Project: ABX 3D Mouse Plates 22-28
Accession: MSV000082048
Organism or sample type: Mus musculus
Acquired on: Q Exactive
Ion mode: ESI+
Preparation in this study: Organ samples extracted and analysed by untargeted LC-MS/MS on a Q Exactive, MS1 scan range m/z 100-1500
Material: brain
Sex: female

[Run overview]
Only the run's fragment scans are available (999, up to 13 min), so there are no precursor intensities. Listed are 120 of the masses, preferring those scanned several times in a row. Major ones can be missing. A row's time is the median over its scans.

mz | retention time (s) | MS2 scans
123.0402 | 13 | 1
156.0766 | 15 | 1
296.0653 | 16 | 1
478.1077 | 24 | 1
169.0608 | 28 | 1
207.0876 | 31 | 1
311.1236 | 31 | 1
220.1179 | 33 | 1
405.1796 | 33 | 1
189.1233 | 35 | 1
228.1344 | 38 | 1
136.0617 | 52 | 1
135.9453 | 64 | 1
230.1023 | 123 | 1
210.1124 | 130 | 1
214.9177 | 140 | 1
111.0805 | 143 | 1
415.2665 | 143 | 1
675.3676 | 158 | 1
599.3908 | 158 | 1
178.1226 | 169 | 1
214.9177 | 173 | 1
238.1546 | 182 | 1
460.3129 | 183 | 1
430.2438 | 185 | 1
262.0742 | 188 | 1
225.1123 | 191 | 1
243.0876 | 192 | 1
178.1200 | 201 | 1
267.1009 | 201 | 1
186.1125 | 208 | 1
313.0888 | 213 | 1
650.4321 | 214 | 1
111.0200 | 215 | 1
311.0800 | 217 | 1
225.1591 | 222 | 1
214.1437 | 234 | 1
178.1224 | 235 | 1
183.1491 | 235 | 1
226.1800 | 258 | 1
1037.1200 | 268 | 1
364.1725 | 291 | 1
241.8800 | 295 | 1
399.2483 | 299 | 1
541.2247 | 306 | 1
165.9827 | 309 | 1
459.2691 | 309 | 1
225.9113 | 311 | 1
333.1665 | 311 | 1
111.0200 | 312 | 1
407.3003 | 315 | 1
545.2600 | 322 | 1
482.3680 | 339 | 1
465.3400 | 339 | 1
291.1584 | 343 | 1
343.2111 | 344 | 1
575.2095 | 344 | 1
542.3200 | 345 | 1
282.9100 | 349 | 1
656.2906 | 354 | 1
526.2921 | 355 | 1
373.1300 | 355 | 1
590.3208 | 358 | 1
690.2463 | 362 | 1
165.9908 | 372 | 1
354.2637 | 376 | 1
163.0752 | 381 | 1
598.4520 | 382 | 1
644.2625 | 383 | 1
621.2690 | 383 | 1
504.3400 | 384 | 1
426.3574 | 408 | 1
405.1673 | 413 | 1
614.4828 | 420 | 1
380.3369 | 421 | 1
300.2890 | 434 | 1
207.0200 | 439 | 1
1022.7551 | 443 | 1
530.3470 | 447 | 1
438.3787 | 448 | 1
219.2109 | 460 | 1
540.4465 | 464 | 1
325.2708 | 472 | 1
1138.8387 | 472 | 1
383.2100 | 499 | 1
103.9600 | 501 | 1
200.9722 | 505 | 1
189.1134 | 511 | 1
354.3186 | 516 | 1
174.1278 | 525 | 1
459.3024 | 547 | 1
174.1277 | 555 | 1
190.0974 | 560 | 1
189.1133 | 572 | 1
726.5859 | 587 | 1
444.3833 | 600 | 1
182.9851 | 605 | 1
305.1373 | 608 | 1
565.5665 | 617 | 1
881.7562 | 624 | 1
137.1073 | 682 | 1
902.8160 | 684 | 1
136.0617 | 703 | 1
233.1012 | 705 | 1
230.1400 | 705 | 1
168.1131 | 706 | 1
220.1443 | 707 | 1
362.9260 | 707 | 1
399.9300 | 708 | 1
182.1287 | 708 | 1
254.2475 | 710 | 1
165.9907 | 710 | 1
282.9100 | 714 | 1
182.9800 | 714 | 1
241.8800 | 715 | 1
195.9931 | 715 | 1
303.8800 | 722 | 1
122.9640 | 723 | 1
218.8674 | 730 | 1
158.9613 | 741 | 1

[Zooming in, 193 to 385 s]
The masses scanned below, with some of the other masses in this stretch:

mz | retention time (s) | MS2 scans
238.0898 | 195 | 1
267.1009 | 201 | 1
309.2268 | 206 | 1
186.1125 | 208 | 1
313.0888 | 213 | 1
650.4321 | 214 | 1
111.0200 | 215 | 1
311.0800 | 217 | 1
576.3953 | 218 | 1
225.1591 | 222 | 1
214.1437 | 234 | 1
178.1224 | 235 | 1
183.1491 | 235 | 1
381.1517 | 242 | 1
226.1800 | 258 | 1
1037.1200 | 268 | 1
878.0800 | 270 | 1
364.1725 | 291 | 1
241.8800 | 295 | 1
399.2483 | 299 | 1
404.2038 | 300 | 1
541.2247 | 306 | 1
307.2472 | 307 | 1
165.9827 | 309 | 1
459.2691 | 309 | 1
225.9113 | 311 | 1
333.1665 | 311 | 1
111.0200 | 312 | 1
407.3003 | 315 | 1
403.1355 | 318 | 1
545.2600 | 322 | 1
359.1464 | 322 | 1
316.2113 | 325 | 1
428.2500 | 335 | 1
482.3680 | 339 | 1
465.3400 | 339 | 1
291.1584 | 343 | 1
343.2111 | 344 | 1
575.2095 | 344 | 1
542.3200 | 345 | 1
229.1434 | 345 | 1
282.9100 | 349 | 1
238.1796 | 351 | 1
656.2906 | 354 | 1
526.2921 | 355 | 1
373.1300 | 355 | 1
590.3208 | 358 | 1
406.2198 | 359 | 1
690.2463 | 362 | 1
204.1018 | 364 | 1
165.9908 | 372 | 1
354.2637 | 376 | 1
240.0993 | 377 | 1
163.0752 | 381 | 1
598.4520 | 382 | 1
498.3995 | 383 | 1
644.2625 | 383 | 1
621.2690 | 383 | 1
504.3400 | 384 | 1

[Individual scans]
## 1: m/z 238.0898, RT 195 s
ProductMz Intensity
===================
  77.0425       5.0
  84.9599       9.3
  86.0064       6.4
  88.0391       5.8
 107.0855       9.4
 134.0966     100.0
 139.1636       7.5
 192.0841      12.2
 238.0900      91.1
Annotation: Likely formula C12H15NO2S ([M+H]+, ion C12H16NO2S+).
Peak assignments: 77.0425: C3H9S+ (loss of C9H7NO2); 86.0064: C3H4NS+ (loss of C9H12O2); 88.0391: C3H6NO2+ (loss of C9H10S); 107.0855: C8H11+ (loss of C4H5NO2S); 134.0966: C9H12N+ (loss of C3H4O2S); 192.0841: C11H14NS+ (loss of CH2O2); 238.0900: C12H16NO2S+ (precursor)

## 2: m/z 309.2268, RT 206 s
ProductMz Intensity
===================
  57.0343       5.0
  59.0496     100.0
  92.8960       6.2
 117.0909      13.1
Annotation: Likely formula C15H32O6 ([M+H]+, ion C15H33O6+). Likely class: Organooxygen compounds.
Peak assignments: 57.0343: C3H5O+; 59.0496: C3H7O+; 117.0909: C6H13O2+ (loss of C9H20O4)
Candidates for C15H32O6 [M+H]+, with the chance of each: PPG (5), CC(O)COC(C)COC(C)COC(C)COC(C)CO, p=0.28; CC(O)COCC(C)OC(C)COCC(C)OC(C)CO, p=0.08; CC(O)COC(C)COCC(C)OCC(C)OCC(C)O, p=0.04; OCCCOCCCOCCCOCCCOCCCO, p=0.03; something else, p=0.57

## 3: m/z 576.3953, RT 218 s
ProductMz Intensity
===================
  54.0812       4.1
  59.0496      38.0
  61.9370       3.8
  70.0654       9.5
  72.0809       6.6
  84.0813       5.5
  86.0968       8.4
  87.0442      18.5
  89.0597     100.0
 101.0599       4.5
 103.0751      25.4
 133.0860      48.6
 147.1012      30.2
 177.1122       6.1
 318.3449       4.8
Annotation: Likely formula C26H54O12 ([M+NH4]+, ion C26H58NO12+).
Peak assignments: 59.0496: C3H7O+; 87.0442: C4H7O2+; 89.0597: C4H9O2+; 101.0599: C5H9O2+; 103.0751: C5H11O2+; 133.0860: C6H13O3+; 147.1012: C7H15O3+; 177.1122: C8H17O4+
Candidates for C26H54O12 [M+NH4]+, with the chance of each: COCCOCCOCCOCCOCCOCCOCCOCCOCCOCCOCCOC(C)C, p=0.21; CCCOCCOCCOCCOCCOCCOCCOCCOCCOCCOCCOCCOC, p=0.09; CCCOCCOCCOCCOCC(COCCOCCOCCOC)OCCOCCOCCOC, p=0.04; something else, p=0.66

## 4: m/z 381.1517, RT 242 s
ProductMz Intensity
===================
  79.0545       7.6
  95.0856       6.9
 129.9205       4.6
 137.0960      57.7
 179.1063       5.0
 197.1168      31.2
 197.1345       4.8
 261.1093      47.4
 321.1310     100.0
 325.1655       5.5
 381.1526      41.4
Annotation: Likely formula C17H26O8 ([M+Na]+, ion C17H26NaO8+). Likely class: Carboxylic acids and derivatives.
Peak assignments: 79.0545: C6H7+; 95.0856: C7H11+; 137.0960: C9H13O+; 179.1063: C11H15O2+; 197.1168: C11H17O3+ (loss of C6H9NaO5); 261.1093: C13H18NaO4+ (loss of C4H8O4); 321.1310: C15H22NaO6+ (loss of C2H4O2); 381.1526: C17H26NaO8+ (precursor)
Candidates for C17H26O8 [M+Na]+, with the chance of each: CCC(=O)C(OC(C)=O)C1OC(C)C(C)C(OC(C)=O)C1OC(C)=O, p=0.07; CCC1CC(COC(C)=O)C(OC(C)=O)C(OC(C)=O)C1OC(C)=O, p=0.06; something else, p=0.87

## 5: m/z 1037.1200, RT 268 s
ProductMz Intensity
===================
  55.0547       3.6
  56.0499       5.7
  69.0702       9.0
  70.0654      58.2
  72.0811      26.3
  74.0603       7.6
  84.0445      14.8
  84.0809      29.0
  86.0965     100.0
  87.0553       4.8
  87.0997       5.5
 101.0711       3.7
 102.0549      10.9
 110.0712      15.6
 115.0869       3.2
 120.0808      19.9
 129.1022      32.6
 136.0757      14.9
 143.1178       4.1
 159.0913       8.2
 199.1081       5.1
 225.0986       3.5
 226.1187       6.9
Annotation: Low-mass fragments fit 159.0913 C10H11N2+, 136.0757 C8H10NO+, 129.1022 C6H13N2O+, 120.0808 C8H10N+, 110.0712 C5H8N3+, 102.0549 C4H8NO2+, 86.0965 C5H12N+, 84.0809 C5H10N+, 84.0445 C4H6NO+, 74.0603 C3H8NO+, 72.0811 C4H10N+, 70.0654 C4H8N+, 69.0702 C5H9+, 56.0499 C3H6N+. Possible markers: 120.0808 (phenylalanine immonium), 110.0712 (histidine immonium), 86.0965 (leucine or isoleucine immonium).

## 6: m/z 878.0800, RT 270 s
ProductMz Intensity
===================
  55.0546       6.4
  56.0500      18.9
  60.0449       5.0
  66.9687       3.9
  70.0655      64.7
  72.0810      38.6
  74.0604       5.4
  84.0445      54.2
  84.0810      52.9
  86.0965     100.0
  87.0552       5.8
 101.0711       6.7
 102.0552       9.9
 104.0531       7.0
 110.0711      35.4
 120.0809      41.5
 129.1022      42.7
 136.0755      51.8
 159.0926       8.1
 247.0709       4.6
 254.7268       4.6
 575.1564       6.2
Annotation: Low-mass fragments fit 136.0755 C8H10NO+, 129.1022 C6H13N2O+, 120.0809 C8H10N+, 110.0711 C5H8N3+, 102.0552 C4H8NO2+, 101.0711 C4H9N2O+, 87.0552 C3H7N2O+, 86.0965 C5H12N+, 84.0810 C5H10N+, 84.0445 C4H6NO+, 74.0604 C3H8NO+, 72.0810 C4H10N+, 70.0655 C4H8N+, 60.0449 C2H6NO+, 56.0500 C3H6N+, 55.0546 C4H7+. Possible markers: 136.0755 (tyrosine immonium), 120.0809 (phenylalanine immonium), 110.0711 (histidine immonium).

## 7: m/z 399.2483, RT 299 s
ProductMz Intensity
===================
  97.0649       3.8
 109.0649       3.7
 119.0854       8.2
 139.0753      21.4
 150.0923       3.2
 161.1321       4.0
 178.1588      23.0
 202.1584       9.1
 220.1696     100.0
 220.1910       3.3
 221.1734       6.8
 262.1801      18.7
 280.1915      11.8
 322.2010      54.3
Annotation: Likely formula C20H31NO6 ([M+NH4]+, ion C20H35N2O6+). Another ion of the same compound would help confirm this.
Peak assignments: 119.0854: C9H11+; 139.0753: C8H11O2+; 178.1588: C12H20N+; 202.1584: C14H20N+ (loss of C6H15NO6); 220.1696: C14H22NO+ (loss of C6H13NO5); 262.1801: C16H24NO2+ (loss of C4H11NO4); 280.1915: C16H26NO3+ (loss of C4H9NO3); 322.2010: C18H28NO4+ (loss of C2H7NO2)

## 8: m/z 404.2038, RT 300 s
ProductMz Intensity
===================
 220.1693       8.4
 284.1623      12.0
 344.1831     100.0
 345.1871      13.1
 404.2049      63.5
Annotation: Appears at about the same time as scan 7, and the two masses fit one molecule, C20H31NO6, as [M+NH4]+ there and [M+Na]+ here. That would make the ion C20H31NNaO6+.
Peak assignments: 220.1693: C14H22NO+ (loss of C6H9NaO5); 284.1623: C16H23NNaO2+ (loss of C4H8O4); 344.1831: C18H27NNaO4+ (loss of C2H4O2); 404.2049: C20H31NNaO6+ (precursor)

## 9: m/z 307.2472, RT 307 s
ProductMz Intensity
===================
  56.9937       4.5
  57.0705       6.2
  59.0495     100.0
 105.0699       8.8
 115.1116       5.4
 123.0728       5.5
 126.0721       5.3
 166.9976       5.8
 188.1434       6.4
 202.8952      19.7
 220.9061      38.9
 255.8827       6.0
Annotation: Low-mass fragments fit 115.1116 C7H15O+, 105.0699 C8H9+, 59.0495 C3H7O+, 57.0705 C4H9+.

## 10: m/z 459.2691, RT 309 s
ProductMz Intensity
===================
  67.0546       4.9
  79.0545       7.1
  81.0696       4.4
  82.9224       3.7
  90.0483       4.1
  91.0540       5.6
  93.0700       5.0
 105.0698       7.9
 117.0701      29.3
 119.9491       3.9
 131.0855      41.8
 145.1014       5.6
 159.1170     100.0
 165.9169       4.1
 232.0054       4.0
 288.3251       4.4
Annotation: Low-mass fragments fit 159.1170 C12H15+, 145.1014 C11H13+, 131.0855 C10H11+, 117.0701 C9H9+, 105.0698 C8H9+, 91.0540 C7H7+, 79.0545 C6H7+. Tentative formulas, best first: C22H39N2O8+, score 0.46.

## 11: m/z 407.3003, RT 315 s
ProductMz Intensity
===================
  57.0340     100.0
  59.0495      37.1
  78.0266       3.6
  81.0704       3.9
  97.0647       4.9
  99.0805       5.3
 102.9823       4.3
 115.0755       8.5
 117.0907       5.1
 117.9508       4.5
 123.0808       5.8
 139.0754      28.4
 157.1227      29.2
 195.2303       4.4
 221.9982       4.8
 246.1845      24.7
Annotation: Tentatively C=CCOCC(C)OCC(C)OCC(C)OCC(C)OCC(C)OCC(C)O (C21H42O7, [M+H]+). Likely class: Organooxygen compounds.
Peak assignments: 57.0340: C3H5O+; 59.0495: C3H7O+; 97.0647: C6H9O+; 99.0805: C6H11O+; 115.0755: C6H11O2+; 117.0907: C6H13O2+; 123.0808: C8H11O+; 139.0754: C8H11O2+; 157.1227: C9H17O2+
Candidates for C21H42O7 [M+H]+, with the chance of each: C=CCOCC(C)OCC(C)OCC(C)OCC(C)OCC(C)OCC(C)O, p=0.55; something else, p=0.45

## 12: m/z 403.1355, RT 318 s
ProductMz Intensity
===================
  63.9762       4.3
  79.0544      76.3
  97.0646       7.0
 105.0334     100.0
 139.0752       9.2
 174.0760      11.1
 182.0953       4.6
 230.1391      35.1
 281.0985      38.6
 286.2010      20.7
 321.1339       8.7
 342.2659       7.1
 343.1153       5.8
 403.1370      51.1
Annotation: Likely formula C19H24O8 ([M+Na]+, ion C19H24NaO8+).
Peak assignments: 79.0544: C6H7+; 97.0646: C6H9O+; 105.0334: C7H5O+; 139.0752: C8H11O2+; 281.0985: C12H18NaO6+ (loss of C7H6O2); 321.1339: C17H21O6+ (loss of C2H3NaO2); 343.1153: C17H20NaO6+ (loss of C2H4O2); 403.1370: C19H24NaO8+ (precursor)
Candidates for C19H24O8 [M+Na]+, with the chance of each: CC(=O)OCC(CCOC(=O)c1ccccc1)(COC(C)=O)COC(C)=O (in silico), p=0.13; COC(C=CC(OC(C)=O)C(COC(C)=O)OC(=O)c1ccccc1)OC, p=0.03; something else, p=0.84

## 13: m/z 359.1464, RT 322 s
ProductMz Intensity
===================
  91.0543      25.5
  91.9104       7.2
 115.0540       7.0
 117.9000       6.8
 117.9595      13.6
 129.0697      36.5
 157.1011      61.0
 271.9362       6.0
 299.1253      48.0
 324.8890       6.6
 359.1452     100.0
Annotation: Likely formula C18H24O6 ([M+Na]+, ion C18H24NaO6+).
Peak assignments: 91.0543: C7H7+; 115.0540: C9H7+; 129.0697: C10H9+; 157.1011: C12H13+; 299.1253: C16H20NaO4+ (loss of C2H4O2); 359.1452: C18H24NaO6+ (precursor)
Candidates for C18H24O6 [M+Na]+, with the chance of each: CC(=O)OCC(CCc1ccccc1)(COC(C)=O)COC(C)=O (in silico), p=0.07; [(3R,4S,6R)-4,6-diacetyloxy-6-phenylhexan-3-yl] acetate, CCC(OC(C)=O)C(CC(OC(C)=O)c1ccccc1)OC(C)=O, p=0.05; CC(=O)OC(C)c1cc(C(C)OC(C)=O)cc(C(C)OC(C)=O)c1, p=0.04; something else, p=0.84

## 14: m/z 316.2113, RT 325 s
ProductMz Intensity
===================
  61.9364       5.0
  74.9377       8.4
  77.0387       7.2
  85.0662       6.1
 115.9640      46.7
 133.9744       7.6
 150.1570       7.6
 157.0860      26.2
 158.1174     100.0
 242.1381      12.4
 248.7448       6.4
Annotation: Best ion formula, uncertain: C16H30NO5+.
Peak assignments: 77.0387: C6H5+; 157.0860: C8H13O3+ (loss of C8H17NO2); 158.1174: C8H16NO2+ (loss of C8H14O3); 242.1381: C12H20NO4+ (loss of C4H10O)

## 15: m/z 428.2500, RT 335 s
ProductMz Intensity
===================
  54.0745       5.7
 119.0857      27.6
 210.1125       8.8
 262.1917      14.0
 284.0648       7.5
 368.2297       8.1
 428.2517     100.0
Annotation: Ion formula C22H35N3NaO4+; adduct and structure open. Another ion of the same compound would help confirm this.
Peak assignments: 119.0857: C9H11+; 210.1125: C11H16NO3+; 262.1917: C15H24N3O+ (loss of C7H11NaO3); 368.2297: C20H31N3NaO2+ (loss of C2H4O2); 428.2517: C22H35N3NaO4+ (precursor)

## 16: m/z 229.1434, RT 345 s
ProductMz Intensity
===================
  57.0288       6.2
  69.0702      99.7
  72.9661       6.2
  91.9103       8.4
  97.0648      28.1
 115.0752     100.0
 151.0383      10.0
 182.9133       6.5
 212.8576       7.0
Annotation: Best ion formula, uncertain: C12H21O4+.
Peak assignments: 69.0702: C5H9+ (loss of C7H12O4); 97.0648: C6H9O+ (loss of C6H12O3); 115.0752: C6H11O2+ (loss of C6H10O2)

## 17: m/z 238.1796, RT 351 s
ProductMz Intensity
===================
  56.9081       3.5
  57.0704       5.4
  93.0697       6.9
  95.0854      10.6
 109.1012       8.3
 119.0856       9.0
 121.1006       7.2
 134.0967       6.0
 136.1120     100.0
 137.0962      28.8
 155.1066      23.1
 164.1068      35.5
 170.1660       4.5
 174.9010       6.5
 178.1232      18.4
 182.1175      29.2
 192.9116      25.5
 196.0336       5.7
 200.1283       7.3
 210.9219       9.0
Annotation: Ion formula C14H24NO2+; adduct and structure open.
Peak assignments: 57.0704: C4H9+ (loss of C10H15NO2); 93.0697: C7H9+ (loss of C7H15NO2); 95.0854: C7H11+ (loss of C7H13NO2); 109.1012: C8H13+ (loss of C6H11NO2); 119.0856: C9H11+ (loss of C5H13NO2); 121.1006: C9H13+ (loss of C5H11NO2); 134.0967: C9H12N+ (loss of C5H12O2); 136.1120: C9H14N+ (loss of C5H10O2); 137.0962: C9H13O+ (loss of C5H11NO); 155.1066: C9H15O2+ (loss of C5H9N); 164.1068: C10H14NO+ (loss of C4H10O); 178.1232: C11H16NO+ (loss of C3H8O); 182.1175: C10H16NO2+ (loss of C4H8)

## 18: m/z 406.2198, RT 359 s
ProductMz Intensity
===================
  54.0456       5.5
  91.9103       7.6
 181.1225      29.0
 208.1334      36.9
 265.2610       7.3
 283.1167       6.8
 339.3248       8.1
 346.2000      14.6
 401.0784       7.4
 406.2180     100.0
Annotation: Neutral losses: C2H4O2 to 346.2000. Tentative formulas, best first: C20H33NNaO6+, score 0.16.

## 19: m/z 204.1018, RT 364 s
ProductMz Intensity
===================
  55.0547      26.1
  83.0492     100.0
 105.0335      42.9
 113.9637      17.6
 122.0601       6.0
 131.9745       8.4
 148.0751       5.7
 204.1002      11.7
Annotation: Ion formula C12H14NO2+; adduct and structure open. Likely class: Benzene and substituted derivatives.
Peak assignments: 55.0547: C4H7+ (loss of C8H7NO2); 83.0492: C5H7O+ (loss of C7H7NO); 105.0335: C7H5O+ (loss of C5H9NO); 122.0601: C7H8NO+ (loss of C5H6O); 148.0751: C9H10NO+ (loss of C3H4O); 204.1002: C12H14NO2+ (precursor)

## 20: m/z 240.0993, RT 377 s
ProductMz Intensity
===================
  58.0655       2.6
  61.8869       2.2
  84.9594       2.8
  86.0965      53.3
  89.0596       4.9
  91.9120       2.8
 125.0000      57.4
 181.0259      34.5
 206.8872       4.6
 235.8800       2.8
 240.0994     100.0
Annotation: Ion formula C8H19NO5P+; adduct and structure open. Possibly formed in the source.
Peak assignments: 58.0655: C3H8N+ (loss of C5H11O5P); 86.0965: C5H12N+ (loss of C3H7O5P); 89.0596: C4H9O2+ (loss of C4H10NO3P); 125.0000: C2H6O4P+ (loss of C6H13NO); 181.0259: C5H10O5P+ (loss of C3H9N); 240.0994: C8H19NO5P+ (precursor)

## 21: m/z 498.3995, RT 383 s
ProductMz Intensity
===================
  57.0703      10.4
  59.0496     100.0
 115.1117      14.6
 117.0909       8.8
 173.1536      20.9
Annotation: Likely formula C25H52O8 ([M+NH4]+, ion C25H56NO8+).
Peak assignments: 57.0703: C4H9+; 59.0496: C3H7O+; 115.1117: C7H15O+; 117.0909: C6H13O2+; 173.1536: C10H21O2+
Candidates for C25H52O8 [M+NH4]+, with the chance of each: CCCCOCC(C)OCC(C)OCC(C)OCC(C)OCC(C)OCC(C)OCC(C)O, p=0.25; CCCCOC(C)COC(C)COC(C)COC(C)COC(C)COC(C)COC(C)CO, p=0.07; something else, p=0.68

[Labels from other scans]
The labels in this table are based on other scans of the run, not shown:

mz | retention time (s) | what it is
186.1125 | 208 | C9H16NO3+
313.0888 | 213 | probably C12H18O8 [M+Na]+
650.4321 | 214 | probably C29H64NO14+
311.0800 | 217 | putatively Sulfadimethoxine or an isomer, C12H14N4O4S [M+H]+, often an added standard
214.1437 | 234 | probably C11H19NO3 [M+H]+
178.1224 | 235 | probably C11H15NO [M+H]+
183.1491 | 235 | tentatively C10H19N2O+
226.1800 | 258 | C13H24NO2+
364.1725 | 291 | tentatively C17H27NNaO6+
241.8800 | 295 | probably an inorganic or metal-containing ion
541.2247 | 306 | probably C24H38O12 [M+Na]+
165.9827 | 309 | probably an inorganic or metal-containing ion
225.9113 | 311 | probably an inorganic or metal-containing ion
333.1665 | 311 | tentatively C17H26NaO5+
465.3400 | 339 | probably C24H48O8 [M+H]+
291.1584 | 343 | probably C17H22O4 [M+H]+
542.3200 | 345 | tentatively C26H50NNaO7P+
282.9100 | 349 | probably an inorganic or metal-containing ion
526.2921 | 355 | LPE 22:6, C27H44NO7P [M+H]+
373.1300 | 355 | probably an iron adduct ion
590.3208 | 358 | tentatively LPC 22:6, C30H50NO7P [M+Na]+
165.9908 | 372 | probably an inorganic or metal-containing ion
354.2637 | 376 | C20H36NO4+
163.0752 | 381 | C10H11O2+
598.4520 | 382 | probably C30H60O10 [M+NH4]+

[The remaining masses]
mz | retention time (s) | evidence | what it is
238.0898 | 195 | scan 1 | probably C12H15NO2S [M+H]+
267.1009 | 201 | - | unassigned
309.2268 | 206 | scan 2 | probably C15H32O6 [M+H]+
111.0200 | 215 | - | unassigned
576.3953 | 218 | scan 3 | probably C26H54O12 [M+NH4]+
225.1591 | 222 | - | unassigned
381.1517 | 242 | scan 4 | probably C17H26O8 [M+Na]+
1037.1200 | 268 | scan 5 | unassigned
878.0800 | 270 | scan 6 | unassigned
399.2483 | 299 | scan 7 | probably C20H31NO6 [M+NH4]+
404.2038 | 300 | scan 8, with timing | probably [M+Na]+ of the molecule that gives 399.2483 (C20H31NO6)
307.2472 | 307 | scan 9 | unassigned
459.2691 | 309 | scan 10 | unassigned
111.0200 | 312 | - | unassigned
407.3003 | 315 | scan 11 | tentatively C=CCOCC(C)OCC(C)OCC(C)OCC(C)OCC(C)OCC(C)O, C21H42O7 [M+H]+, usually a lab contaminant
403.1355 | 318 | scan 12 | probably C19H24O8 [M+Na]+
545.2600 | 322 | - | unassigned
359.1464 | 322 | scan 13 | probably C18H24O6 [M+Na]+
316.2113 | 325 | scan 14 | tentatively C16H30NO5+
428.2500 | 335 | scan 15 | probably C22H35N3NaO4+
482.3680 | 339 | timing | probably [M+NH4]+ of the molecule that gives 465.3400 (C24H48O8)
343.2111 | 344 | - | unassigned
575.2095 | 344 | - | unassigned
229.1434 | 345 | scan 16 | tentatively C12H21O4+
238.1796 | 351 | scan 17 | C14H24NO2+
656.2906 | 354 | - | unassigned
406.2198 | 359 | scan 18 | unassigned
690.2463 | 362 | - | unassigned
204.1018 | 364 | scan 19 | C12H14NO2+
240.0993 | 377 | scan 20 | C8H19NO5P+
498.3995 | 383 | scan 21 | probably C25H52O8 [M+NH4]+
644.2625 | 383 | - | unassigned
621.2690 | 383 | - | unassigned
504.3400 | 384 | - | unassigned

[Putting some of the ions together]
- At 299 s, 2 masses probably come from one molecule, C20H31NO6: 399.2483 [M+NH4]+ and 404.2038 [M+Na]+.
- At 339 s, 2 masses probably come from one molecule, C24H48O8: 465.3400 [M+H]+ and 482.3680 [M+NH4]+.